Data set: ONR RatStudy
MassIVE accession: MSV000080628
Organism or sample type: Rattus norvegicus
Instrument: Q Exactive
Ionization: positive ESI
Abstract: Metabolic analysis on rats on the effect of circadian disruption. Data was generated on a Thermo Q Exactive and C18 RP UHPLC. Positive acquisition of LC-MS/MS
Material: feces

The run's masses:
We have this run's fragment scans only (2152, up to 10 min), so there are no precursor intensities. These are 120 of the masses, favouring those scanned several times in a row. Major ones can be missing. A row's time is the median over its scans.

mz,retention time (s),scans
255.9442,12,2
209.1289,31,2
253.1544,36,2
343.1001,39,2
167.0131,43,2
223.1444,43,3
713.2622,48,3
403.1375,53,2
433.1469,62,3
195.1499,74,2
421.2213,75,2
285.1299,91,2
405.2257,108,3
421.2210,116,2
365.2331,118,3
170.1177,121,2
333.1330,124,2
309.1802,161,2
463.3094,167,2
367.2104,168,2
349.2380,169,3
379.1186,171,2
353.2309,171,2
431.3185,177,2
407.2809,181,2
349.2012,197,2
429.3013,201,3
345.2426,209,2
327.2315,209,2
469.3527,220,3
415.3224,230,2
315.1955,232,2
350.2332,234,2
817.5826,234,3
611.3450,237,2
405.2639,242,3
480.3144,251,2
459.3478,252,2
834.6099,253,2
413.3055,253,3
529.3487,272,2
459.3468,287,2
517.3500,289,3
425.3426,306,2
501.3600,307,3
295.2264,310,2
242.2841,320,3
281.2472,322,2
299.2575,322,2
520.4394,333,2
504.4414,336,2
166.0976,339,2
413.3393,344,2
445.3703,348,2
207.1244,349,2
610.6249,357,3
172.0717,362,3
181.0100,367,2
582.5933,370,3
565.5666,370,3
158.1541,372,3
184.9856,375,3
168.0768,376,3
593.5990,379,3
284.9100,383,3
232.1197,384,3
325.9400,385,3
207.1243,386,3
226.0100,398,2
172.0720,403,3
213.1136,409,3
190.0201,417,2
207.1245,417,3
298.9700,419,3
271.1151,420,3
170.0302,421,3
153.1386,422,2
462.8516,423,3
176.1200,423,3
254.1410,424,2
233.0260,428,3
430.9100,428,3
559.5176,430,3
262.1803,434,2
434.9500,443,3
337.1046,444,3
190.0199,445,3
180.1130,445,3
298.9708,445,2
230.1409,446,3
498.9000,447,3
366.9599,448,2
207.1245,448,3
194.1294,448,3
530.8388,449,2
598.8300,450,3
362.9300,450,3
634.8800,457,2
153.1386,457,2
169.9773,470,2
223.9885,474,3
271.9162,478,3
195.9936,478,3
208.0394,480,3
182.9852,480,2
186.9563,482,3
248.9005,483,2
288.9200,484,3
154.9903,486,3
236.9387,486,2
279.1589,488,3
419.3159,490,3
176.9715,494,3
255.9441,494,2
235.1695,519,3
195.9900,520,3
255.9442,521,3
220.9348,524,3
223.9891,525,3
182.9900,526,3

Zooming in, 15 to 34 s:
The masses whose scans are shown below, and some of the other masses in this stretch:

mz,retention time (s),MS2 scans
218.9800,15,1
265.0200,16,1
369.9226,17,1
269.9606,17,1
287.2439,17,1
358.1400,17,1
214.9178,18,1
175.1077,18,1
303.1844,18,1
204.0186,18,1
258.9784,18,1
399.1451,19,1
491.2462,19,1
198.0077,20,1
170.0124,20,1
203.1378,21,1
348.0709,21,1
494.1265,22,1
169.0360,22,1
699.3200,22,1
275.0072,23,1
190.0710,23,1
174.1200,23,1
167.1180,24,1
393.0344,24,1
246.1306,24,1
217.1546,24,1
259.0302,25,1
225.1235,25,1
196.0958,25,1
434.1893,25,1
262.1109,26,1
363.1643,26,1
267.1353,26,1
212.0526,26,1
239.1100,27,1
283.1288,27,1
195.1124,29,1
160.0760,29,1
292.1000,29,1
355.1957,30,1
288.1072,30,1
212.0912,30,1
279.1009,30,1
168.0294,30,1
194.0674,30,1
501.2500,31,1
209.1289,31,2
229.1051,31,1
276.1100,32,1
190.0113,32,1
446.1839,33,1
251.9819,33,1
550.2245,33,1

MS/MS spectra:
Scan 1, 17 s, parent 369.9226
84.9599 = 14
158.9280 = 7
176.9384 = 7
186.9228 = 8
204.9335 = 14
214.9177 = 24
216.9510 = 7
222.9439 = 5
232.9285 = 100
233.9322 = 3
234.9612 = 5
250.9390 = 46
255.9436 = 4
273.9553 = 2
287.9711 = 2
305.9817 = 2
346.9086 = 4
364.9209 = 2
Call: Reads as inorganic or metal-containing ion. (p = 0.80)

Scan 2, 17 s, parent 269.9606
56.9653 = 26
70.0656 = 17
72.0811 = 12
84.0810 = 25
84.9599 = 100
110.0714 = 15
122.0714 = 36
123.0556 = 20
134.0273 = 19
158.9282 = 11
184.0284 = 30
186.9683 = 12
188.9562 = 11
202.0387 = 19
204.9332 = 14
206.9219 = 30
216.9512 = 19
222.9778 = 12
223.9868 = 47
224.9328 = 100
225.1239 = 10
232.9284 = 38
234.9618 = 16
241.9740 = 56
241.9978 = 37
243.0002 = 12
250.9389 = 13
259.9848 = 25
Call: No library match. No formula scored well.

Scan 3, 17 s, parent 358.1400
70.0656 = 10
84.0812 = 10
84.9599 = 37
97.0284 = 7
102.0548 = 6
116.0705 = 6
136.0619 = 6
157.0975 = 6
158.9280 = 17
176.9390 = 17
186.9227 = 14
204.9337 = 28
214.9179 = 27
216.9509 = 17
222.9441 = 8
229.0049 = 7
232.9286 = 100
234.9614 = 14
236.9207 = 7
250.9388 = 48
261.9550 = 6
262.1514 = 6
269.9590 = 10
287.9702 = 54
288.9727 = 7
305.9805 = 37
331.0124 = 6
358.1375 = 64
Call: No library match. No formula scored well. Fragments with one fitting formula: 116.0705 C5H10NO2+, 102.0548 C4H8NO2+, 84.0812 C5H10N+, 70.0656 C4H8N+.

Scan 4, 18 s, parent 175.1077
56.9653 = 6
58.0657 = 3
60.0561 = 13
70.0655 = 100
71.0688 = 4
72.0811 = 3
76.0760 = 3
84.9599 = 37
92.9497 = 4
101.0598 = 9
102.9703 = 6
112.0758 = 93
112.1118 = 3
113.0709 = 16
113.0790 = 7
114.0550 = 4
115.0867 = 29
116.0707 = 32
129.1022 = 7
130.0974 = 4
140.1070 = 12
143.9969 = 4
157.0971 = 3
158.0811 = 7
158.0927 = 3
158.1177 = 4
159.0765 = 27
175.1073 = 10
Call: Ion formula C7H15N2O3+; adduct and structure open. (p = 0.99).
Assigned peaks:
- 70.0655 = C4H8N+
- 101.0598 = C5H9O2+ (loss of C2H6N2O)
- 112.0758 = C6H10NO+ (loss of CH5NO2)
- 113.0709 = C5H9N2O+ (loss of C2H6O2)
- 114.0550 = C5H8NO2+ (loss of C2H7NO)
- 115.0867 = C5H11N2O+ (loss of C2H4O2)
- 116.0707 = C5H10NO2+ (loss of C2H5NO)
- 129.1022 = C6H13N2O+ (loss of CH2O2)
- 158.0811 = C7H12NO3+ (loss of NH3)
- 159.0765 = C6H11N2O3+ (loss of CH4)
- 175.1073 = C7H15N2O3+ (precursor)

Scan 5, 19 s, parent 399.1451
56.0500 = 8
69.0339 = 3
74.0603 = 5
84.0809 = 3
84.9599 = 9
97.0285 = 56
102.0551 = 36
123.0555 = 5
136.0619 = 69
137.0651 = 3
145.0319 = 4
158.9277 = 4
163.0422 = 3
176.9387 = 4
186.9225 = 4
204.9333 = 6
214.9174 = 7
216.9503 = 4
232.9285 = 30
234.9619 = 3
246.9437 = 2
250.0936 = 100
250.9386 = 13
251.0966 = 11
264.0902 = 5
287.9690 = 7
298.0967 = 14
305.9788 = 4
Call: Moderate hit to S-adenosyl-L-methionine, C[S+](CCC(N)C(=O)[O-])CC1OC(n2cnc3c(N)ncnc32)C(O)C1O; C15H22N6O5S as [M+H]+. The formula is firmer than the structure.
Assigned peaks:
- 56.0500 = C3H6N+
- 69.0339 = C4H5O+
- 74.0603 = C3H8NO+
- 97.0285 = C5H5O2+
- 102.0551 = C4H8NO2+
- 136.0619 = C5H6N5+
- 145.0319 = C6H9O2S+
- 163.0422 = C6H11O3S+
- 250.0936 = C10H12N5O3+
- 298.0967 = C11H16N5O3S+

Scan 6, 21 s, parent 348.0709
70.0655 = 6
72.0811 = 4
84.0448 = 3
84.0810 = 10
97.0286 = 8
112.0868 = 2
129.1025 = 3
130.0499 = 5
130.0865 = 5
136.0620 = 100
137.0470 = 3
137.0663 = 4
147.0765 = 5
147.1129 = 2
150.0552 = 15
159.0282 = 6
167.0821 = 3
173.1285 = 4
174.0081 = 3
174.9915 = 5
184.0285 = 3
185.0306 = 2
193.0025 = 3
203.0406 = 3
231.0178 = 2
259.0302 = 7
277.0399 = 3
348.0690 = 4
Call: Tentatively adenosine 5'-monophosphate, Nc1ncnc2c1ncn2C1OC(COP(=O)(O)O)C(O)C1O (C10H14N5O7P, [M+H]+). (p = 0.62).
Structure candidates for C10H14N5O7P [M+H]+, most likely first:
- adenosine 5'-monophosphate, Nc1ncnc2c1ncn2C1OC(COP(=O)(O)O)C(O)C1O, p=0.62
- 3'-AMP, Nc1ncnc2c1ncn2C1OC(CO)C(OP(=O)(O)O)C1O, p=0.10
- 2'-Adenylic acid, Nc1ncnc2c1ncn2C1OC(CO)C(O)C1OP(=O)(O)O, p=0.10
- other, p=0.18
Assigned peaks:
- 70.0655 = C4H8N+
- 84.0810 = C5H10N+
- 97.0286 = C5H5O2+
- 130.0499 = C5H8NO3+
- 130.0865 = C6H12NO2+
- 136.0620 = C5H6N5+
- 147.0765 = C5H11N2O3+
- 174.9915 = C4H4N2O4P+
- 348.0690 = C10H15N5O7P+ (precursor)

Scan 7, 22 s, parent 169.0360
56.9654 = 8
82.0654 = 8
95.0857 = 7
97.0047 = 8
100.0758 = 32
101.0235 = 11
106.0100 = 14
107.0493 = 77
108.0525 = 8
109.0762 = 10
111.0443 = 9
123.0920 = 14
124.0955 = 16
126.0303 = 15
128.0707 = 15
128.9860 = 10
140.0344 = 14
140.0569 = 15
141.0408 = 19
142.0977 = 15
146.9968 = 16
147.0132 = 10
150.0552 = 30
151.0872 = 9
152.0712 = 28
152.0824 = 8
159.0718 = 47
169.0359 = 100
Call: Ion formula probably C5H5N4O3+.

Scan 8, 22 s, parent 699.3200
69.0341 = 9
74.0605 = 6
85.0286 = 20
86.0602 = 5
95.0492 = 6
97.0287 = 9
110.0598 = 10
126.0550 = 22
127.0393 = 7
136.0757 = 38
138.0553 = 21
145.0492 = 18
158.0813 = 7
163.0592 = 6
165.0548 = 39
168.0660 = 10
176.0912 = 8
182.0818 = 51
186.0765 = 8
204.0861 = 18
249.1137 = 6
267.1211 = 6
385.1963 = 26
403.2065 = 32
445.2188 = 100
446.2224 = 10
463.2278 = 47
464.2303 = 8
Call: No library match. No formula scored well. Fragments with one fitting formula: 86.0602 C4H8NO+, 85.0286 C4H5O2+, 74.0605 C3H8NO+, 69.0341 C4H5O+.

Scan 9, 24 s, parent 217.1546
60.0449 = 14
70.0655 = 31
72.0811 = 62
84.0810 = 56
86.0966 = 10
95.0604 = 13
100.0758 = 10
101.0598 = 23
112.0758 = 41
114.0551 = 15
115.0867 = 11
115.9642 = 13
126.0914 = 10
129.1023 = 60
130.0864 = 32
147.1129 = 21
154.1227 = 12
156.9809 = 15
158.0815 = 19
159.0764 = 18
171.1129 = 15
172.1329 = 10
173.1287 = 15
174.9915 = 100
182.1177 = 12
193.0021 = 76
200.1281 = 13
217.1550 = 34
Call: Ion formula probably C10H21N2O3+. (p = 0.68).
Structure candidates for C10H20N2O3 [M+H]+, most likely first:
- C4:0 N-Acyl Lysine, CCCC(=O)NCCCCC(N)C(=O)O, p=0.14
- other, p=0.86
Assigned peaks:
- 60.0449 = C2H6NO+
- 70.0655 = C4H8N+
- 72.0811 = C4H10N+
- 84.0810 = C5H10N+
- 86.0966 = C5H12N+
- 95.0604 = C5H7N2+
- 100.0758 = C5H10NO+
- 101.0598 = C5H9O2+
- 112.0758 = C6H10NO+
- 114.0551 = C5H8NO2+
- 115.0867 = C5H11N2O+
- 126.0914 = C7H12NO+ (loss of C3H9NO2)
- 129.1023 = C6H13N2O+ (loss of C4H8O2)
- 130.0864 = C6H12NO2+ (loss of C4H9NO)
- 147.1129 = C6H15N2O2+ (loss of C4H6O)
- 154.1227 = C9H16NO+ (loss of CH5NO2)
- 158.0815 = C7H12NO3+ (loss of C3H9N)
- 159.0764 = C6H11N2O3+ (loss of C4H10)
- 171.1129 = C8H15N2O2+ (loss of C2H6O)
- 172.1329 = C9H18NO2+ (loss of CH3NO)
- 173.1287 = C8H17N2O2+ (loss of C2H4O)
- 182.1177 = C10H16NO2+ (loss of H2O + NH3)
- 200.1281 = C10H18NO3+ (loss of NH3)
- 217.1550 = C10H21N2O3+ (precursor)

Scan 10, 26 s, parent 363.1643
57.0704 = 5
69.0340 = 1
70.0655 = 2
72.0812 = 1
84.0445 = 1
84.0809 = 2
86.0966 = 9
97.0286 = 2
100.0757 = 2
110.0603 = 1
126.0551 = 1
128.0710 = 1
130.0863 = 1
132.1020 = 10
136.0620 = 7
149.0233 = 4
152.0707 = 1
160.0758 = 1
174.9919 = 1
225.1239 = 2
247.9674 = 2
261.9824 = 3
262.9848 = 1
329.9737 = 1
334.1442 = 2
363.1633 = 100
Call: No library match. No formula scored well. Fragments with one fitting formula: 86.0966 C5H12N+, 84.0809 C5H10N+, 84.0445 C4H6NO+, 72.0812 C4H10N+, 70.0655 C4H8N+, 69.0340 C4H5O+, 57.0704 C4H9+.

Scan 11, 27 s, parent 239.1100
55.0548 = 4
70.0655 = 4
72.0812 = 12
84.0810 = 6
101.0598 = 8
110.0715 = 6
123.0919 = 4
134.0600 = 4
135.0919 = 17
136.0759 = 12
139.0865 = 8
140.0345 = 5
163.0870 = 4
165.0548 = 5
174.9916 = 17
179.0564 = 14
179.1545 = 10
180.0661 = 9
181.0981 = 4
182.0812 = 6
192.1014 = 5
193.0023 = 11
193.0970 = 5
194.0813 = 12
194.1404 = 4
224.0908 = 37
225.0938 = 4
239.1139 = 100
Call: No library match. No formula scored well. Fragments with one fitting formula: 84.0810 C5H10N+, 72.0812 C4H10N+, 70.0655 C4H8N+, 55.0548 C4H7+.

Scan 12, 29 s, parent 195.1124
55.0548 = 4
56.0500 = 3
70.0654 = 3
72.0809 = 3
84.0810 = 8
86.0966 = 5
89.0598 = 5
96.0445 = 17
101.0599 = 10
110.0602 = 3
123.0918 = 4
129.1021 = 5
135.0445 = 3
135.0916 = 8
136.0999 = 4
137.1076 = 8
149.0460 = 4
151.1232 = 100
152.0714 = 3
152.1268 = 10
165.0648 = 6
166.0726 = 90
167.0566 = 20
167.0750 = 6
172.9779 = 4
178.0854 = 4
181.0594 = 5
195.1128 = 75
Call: Ion C10H15N2O2+, likely [M+H]+ of C10H14N2O2; structure open. This scan alone may not settle the call. (p = 0.78).
Assigned peaks:
- 84.0810 = C5H10N+
- 86.0966 = C5H12N+
- 96.0445 = C5H6NO+ (loss of C5H9NO)
- 101.0599 = C5H9O2+ (loss of C5H6N2)
- 123.0918 = C7H11N2+ (loss of C3H4O2)
- 129.1021 = C6H13N2O+ (loss of C4H2O)
- 135.0916 = C8H11N2+ (loss of C2H4O2)
- 137.1076 = C8H13N2+ (loss of C2H2O2)
- 151.1232 = C9H15N2+ (loss of CO2)
- 165.0648 = C8H9N2O2+ (loss of C2H6)
- 166.0726 = C8H10N2O2+•
- 195.1128 = C10H15N2O2+ (precursor)

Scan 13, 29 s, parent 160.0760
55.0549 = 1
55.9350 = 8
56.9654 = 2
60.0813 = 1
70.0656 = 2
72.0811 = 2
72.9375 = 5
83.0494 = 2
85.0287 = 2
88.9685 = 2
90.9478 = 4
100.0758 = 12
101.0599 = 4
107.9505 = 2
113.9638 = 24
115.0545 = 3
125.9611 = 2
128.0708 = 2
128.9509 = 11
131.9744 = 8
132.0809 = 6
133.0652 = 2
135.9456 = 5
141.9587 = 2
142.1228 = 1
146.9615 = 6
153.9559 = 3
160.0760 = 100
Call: Ion formula probably C10H10NO+.

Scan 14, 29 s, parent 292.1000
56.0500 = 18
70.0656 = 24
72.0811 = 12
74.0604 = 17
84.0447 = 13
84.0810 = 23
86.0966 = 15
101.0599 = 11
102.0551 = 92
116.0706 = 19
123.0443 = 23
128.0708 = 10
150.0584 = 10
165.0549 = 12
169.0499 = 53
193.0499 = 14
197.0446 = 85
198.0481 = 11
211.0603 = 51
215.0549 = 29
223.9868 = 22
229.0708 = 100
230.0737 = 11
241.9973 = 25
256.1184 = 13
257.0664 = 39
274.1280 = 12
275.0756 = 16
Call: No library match. No formula scored well. Fragments with one fitting formula: 116.0706 C5H10NO2+, 102.0551 C4H8NO2+, 86.0966 C5H12N+, 84.0810 C5H10N+, 84.0447 C4H6NO+, 74.0604 C3H8NO+, 72.0811 C4H10N+, 70.0656 C4H8N+, 56.0500 C3H6N+.

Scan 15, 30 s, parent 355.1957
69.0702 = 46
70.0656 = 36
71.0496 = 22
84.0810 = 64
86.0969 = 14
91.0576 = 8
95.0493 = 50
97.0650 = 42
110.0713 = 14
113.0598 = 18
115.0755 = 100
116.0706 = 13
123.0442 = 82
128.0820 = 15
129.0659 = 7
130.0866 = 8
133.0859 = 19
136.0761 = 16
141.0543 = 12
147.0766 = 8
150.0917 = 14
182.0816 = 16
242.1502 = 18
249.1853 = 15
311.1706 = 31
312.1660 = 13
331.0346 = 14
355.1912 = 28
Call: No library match. No formula scored well. Fragments with one fitting formula: 116.0706 C5H10NO2+, 86.0969 C5H12N+, 84.0810 C5H10N+, 70.0656 C4H8N+, 69.0702 C5H9+.

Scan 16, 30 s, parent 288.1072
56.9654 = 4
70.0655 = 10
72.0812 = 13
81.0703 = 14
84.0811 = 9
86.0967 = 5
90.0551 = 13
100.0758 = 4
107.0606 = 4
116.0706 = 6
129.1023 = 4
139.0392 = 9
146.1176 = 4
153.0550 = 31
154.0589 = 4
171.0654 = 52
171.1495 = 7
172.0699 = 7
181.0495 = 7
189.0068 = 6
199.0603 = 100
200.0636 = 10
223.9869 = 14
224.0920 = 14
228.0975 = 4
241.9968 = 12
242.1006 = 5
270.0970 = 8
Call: Ion C12H18NO7+, likely [M+H]+ of C12H17NO7; structure open. (p = 0.94). Likely class: Carboxylic acids and derivatives.
Assigned peaks:
- 70.0655 = C4H8N+
- 72.0812 = C4H10N+
- 81.0703 = C6H9+
- 84.0811 = C5H10N+
- 86.0967 = C5H12N+
- 90.0551 = C3H8NO2+
- 100.0758 = C5H10NO+
- 116.0706 = C5H10NO2+
- 139.0392 = C7H7O3+
- 153.0550 = C8H9O3+
- 171.0654 = C8H11O4+
- 181.0495 = C9H9O4+
- 199.0603 = C9H11O5+ (loss of C3H7NO2)
- 224.0920 = C11H14NO4+ (loss of CH2O2 + H2O)
- 270.0970 = C12H16NO6+ (loss of H2O)

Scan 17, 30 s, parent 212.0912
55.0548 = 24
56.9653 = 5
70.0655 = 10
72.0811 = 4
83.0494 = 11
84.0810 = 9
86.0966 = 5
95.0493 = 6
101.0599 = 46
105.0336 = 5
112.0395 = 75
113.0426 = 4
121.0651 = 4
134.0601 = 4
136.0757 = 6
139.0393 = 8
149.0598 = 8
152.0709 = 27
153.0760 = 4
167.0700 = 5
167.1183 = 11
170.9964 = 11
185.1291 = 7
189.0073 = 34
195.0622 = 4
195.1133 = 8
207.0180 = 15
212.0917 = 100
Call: Ion formula probably C10H14NO4+. (p = 0.78).
Assigned peaks:
- 55.0548 = C4H7+
- 70.0655 = C4H8N+
- 72.0811 = C4H10N+
- 83.0494 = C5H7O+
- 84.0810 = C5H10N+
- 95.0493 = C6H7O+
- 101.0599 = C5H9O2+
- 105.0336 = C7H5O+
- 112.0395 = C5H6NO2+
- 121.0651 = C8H9O+ (loss of C2H5NO3)
- 134.0601 = C8H8NO+ (loss of C2H6O3)
- 136.0757 = C8H10NO+ (loss of C2H4O3)
- 139.0393 = C7H7O3+ (loss of C3H7NO)
- 149.0598 = C9H9O2+ (loss of CH5NO2)
- 152.0709 = C8H10NO2+ (loss of C2H4O2)
- 167.0700 = C9H11O3+ (loss of CH3NO)
- 212.0917 = C10H14NO4+ (precursor)

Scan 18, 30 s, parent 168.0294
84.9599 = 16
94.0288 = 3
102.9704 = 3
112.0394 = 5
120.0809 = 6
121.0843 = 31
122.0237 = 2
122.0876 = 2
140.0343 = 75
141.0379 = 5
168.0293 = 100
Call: [M+H]+ of C7H5NO4, probably 2,6-Pyridinedicarboxylic acid, O=C(O)c1cccc(C(=O)O)n1. (p = 0.72).
Structure candidates for C7H5NO4 [M+H]+, most likely first:
- 2,6-Pyridinedicarboxylic acid, O=C(O)c1cccc(C(=O)O)n1, p=0.72
- other, p=0.28
Assigned peaks:
- 94.0288 = C5H4NO+ (loss of C2H2O3)
- 112.0394 = C5H6NO2+ (loss of C2O2)
- 140.0343 = C6H6NO3+ (loss of CO)
- 168.0293 = C7H6NO4+ (precursor)

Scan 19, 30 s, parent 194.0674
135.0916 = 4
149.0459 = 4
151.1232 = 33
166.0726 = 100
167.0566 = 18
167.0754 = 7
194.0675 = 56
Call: Ion C7H8N5O2+, likely [M+H]+ of C7H7N5O2; structure open. (p = 0.88).
Structure candidates for C7H7N5O2 [M+H]+, most likely first:
- Cn1c(NC=O)nc2nc[nH]c2c1=O (in silico), p=0.11
- N-(9-methyl-6-oxo-1H-purin-2-yl)formamide, Cn1cnc2c(=O)[nH]c(NC=O)nc21, p=0.06
- CN(C=O)c1nc2nc[nH]c2c(=O)[nH]1 (in silico), p=0.05
- other, p=0.78
Assigned peaks:
- 166.0726 = C6H8N5O+ (loss of CO)
- 167.0566 = C6H7N4O2+ (loss of HCN)
- 194.0675 = C7H8N5O2+ (precursor)

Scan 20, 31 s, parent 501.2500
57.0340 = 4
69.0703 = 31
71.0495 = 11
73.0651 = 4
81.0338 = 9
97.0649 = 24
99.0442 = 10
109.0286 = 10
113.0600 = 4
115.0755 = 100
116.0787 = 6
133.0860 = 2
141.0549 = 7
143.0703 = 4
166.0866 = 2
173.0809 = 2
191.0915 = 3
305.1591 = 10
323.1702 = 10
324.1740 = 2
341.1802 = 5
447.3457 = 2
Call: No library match. Formula candidates: C28H37O8+ 0.26. Fragments with one fitting formula: 69.0703 C5H9+.

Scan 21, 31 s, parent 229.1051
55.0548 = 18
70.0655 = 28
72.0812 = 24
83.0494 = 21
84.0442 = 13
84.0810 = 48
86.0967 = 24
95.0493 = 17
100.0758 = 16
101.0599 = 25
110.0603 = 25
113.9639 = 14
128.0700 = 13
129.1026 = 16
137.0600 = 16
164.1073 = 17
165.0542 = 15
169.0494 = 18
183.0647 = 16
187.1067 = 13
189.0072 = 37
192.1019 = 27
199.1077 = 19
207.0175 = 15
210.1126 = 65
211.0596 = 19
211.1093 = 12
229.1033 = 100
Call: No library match. No formula scored well. Fragments with one fitting formula: 86.0967 C5H12N+, 84.0810 C5H10N+, 84.0442 C4H6NO+, 72.0812 C4H10N+, 70.0655 C4H8N+, 55.0548 C4H7+.

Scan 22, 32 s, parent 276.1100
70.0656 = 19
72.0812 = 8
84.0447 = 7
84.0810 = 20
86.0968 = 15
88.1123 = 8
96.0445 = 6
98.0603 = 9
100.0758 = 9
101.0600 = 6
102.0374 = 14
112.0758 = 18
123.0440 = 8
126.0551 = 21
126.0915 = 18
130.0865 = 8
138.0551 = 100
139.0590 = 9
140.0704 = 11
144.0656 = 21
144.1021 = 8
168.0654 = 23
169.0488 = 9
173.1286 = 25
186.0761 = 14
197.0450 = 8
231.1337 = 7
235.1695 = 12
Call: Ion formula probably C11H18NO7+. This scan alone may not settle the call. (p = 0.59).
Structure candidates, most likely first:
- N-Acetylmuramic Acid, CC(=O)NC1C(O)OC(CO)C(O)C1OC(C)C(=O)O as [M+H-H2O]+, p=0.15
- CC(O)=NC1C2OCC(O2)C(O)C1OC(C)C(=O)O as [M+H]+, p=0.14
- C=CC(=O)N(C(C)=O)C1C(O)OC(CO)C(O)C1O as [M+H]+, p=0.12
- other, p=0.59
Assigned peaks:
- 70.0656 = C4H8N+
- 72.0812 = C4H10N+
- 84.0447 = C4H6NO+
- 84.0810 = C5H10N+
- 86.0968 = C5H12N+
- 88.1123 = C5H14N+
- 96.0445 = C5H6NO+
- 98.0603 = C5H8NO+
- 100.0758 = C5H10NO+
- 101.0600 = C5H9O2+
- 112.0758 = C6H10NO+
- 123.0440 = C7H7O2+
- 126.0551 = C6H8NO2+
- 126.0915 = C7H12NO+
- 130.0865 = C6H12NO2+
- 138.0551 = C7H8NO2+
- 140.0704 = C7H10NO2+
- 144.0656 = C6H10NO3+
- 144.1021 = C7H14NO2+
- 168.0654 = C8H10NO3+
- 169.0488 = C8H9O4+
- 186.0761 = C8H12NO4+ (loss of C3H6O3)
- 197.0450 = C9H9O5+

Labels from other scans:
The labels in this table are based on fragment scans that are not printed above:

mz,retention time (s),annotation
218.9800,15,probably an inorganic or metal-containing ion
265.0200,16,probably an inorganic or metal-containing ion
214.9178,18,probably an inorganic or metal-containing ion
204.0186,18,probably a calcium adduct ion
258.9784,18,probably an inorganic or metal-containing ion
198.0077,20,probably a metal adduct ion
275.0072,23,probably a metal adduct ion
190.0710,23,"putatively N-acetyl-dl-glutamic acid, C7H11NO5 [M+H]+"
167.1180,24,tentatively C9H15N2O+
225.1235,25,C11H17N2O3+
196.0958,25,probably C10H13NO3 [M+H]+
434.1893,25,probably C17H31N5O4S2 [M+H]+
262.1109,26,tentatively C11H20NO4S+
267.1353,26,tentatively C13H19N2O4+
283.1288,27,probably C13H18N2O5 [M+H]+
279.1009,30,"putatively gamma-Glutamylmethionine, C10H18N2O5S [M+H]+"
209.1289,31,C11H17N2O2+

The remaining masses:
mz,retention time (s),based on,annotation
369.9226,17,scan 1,probably an inorganic or metal-containing ion
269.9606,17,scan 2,no label
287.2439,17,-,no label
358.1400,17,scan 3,no label
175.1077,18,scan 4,C7H15N2O3+
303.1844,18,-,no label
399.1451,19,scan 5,"tentatively S-adenosyl-L-methionine or an isomer, C15H22N6O5S [M+H]+"
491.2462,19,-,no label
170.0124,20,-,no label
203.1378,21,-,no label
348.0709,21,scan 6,"tentatively adenosine 5'-monophosphate, C10H14N5O7P [M+H]+"
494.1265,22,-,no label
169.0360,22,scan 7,tentatively C5H5N4O3+
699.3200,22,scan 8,no label
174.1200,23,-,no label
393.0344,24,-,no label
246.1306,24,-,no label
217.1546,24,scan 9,tentatively C10H21N2O3+
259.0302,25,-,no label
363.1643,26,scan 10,no label
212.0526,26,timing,probably [M+Na]+ of the molecule that gives 190.0710 (putatively N-acetyl-dl-glutamic acid)
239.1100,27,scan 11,no label
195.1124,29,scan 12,probably C10H14N2O2 [M+H]+
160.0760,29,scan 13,tentatively C10H10NO+
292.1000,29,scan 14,no label
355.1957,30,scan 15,no label
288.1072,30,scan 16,probably C12H17NO7 [M+H]+
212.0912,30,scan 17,tentatively C10H14NO4+
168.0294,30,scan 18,"likely 2,6-Pyridinedicarboxylic acid, C7H5NO4 [M+H]+"
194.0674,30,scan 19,probably C7H7N5O2 [M+H]+
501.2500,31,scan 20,no label
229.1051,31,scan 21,no label
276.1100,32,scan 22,tentatively C11H18NO7+
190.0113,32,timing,"probably [M+Na]+ of the molecule that gives 168.0294 (likely 2,6-Pyridinedicarboxylic acid)"
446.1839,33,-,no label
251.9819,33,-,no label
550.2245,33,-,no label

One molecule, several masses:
- At 23 s, 2 masses probably come from one molecule, putatively N-acetyl-dl-glutamic acid (C7H11NO5): 190.0710 [M+H]+ and 212.0526 [M+Na]+.
- At 30 s, 2 masses probably come from one molecule, likely 2,6-Pyridinedicarboxylic acid (C7H5NO4): 168.0294 [M+H]+ and 190.0113 [M+Na]+.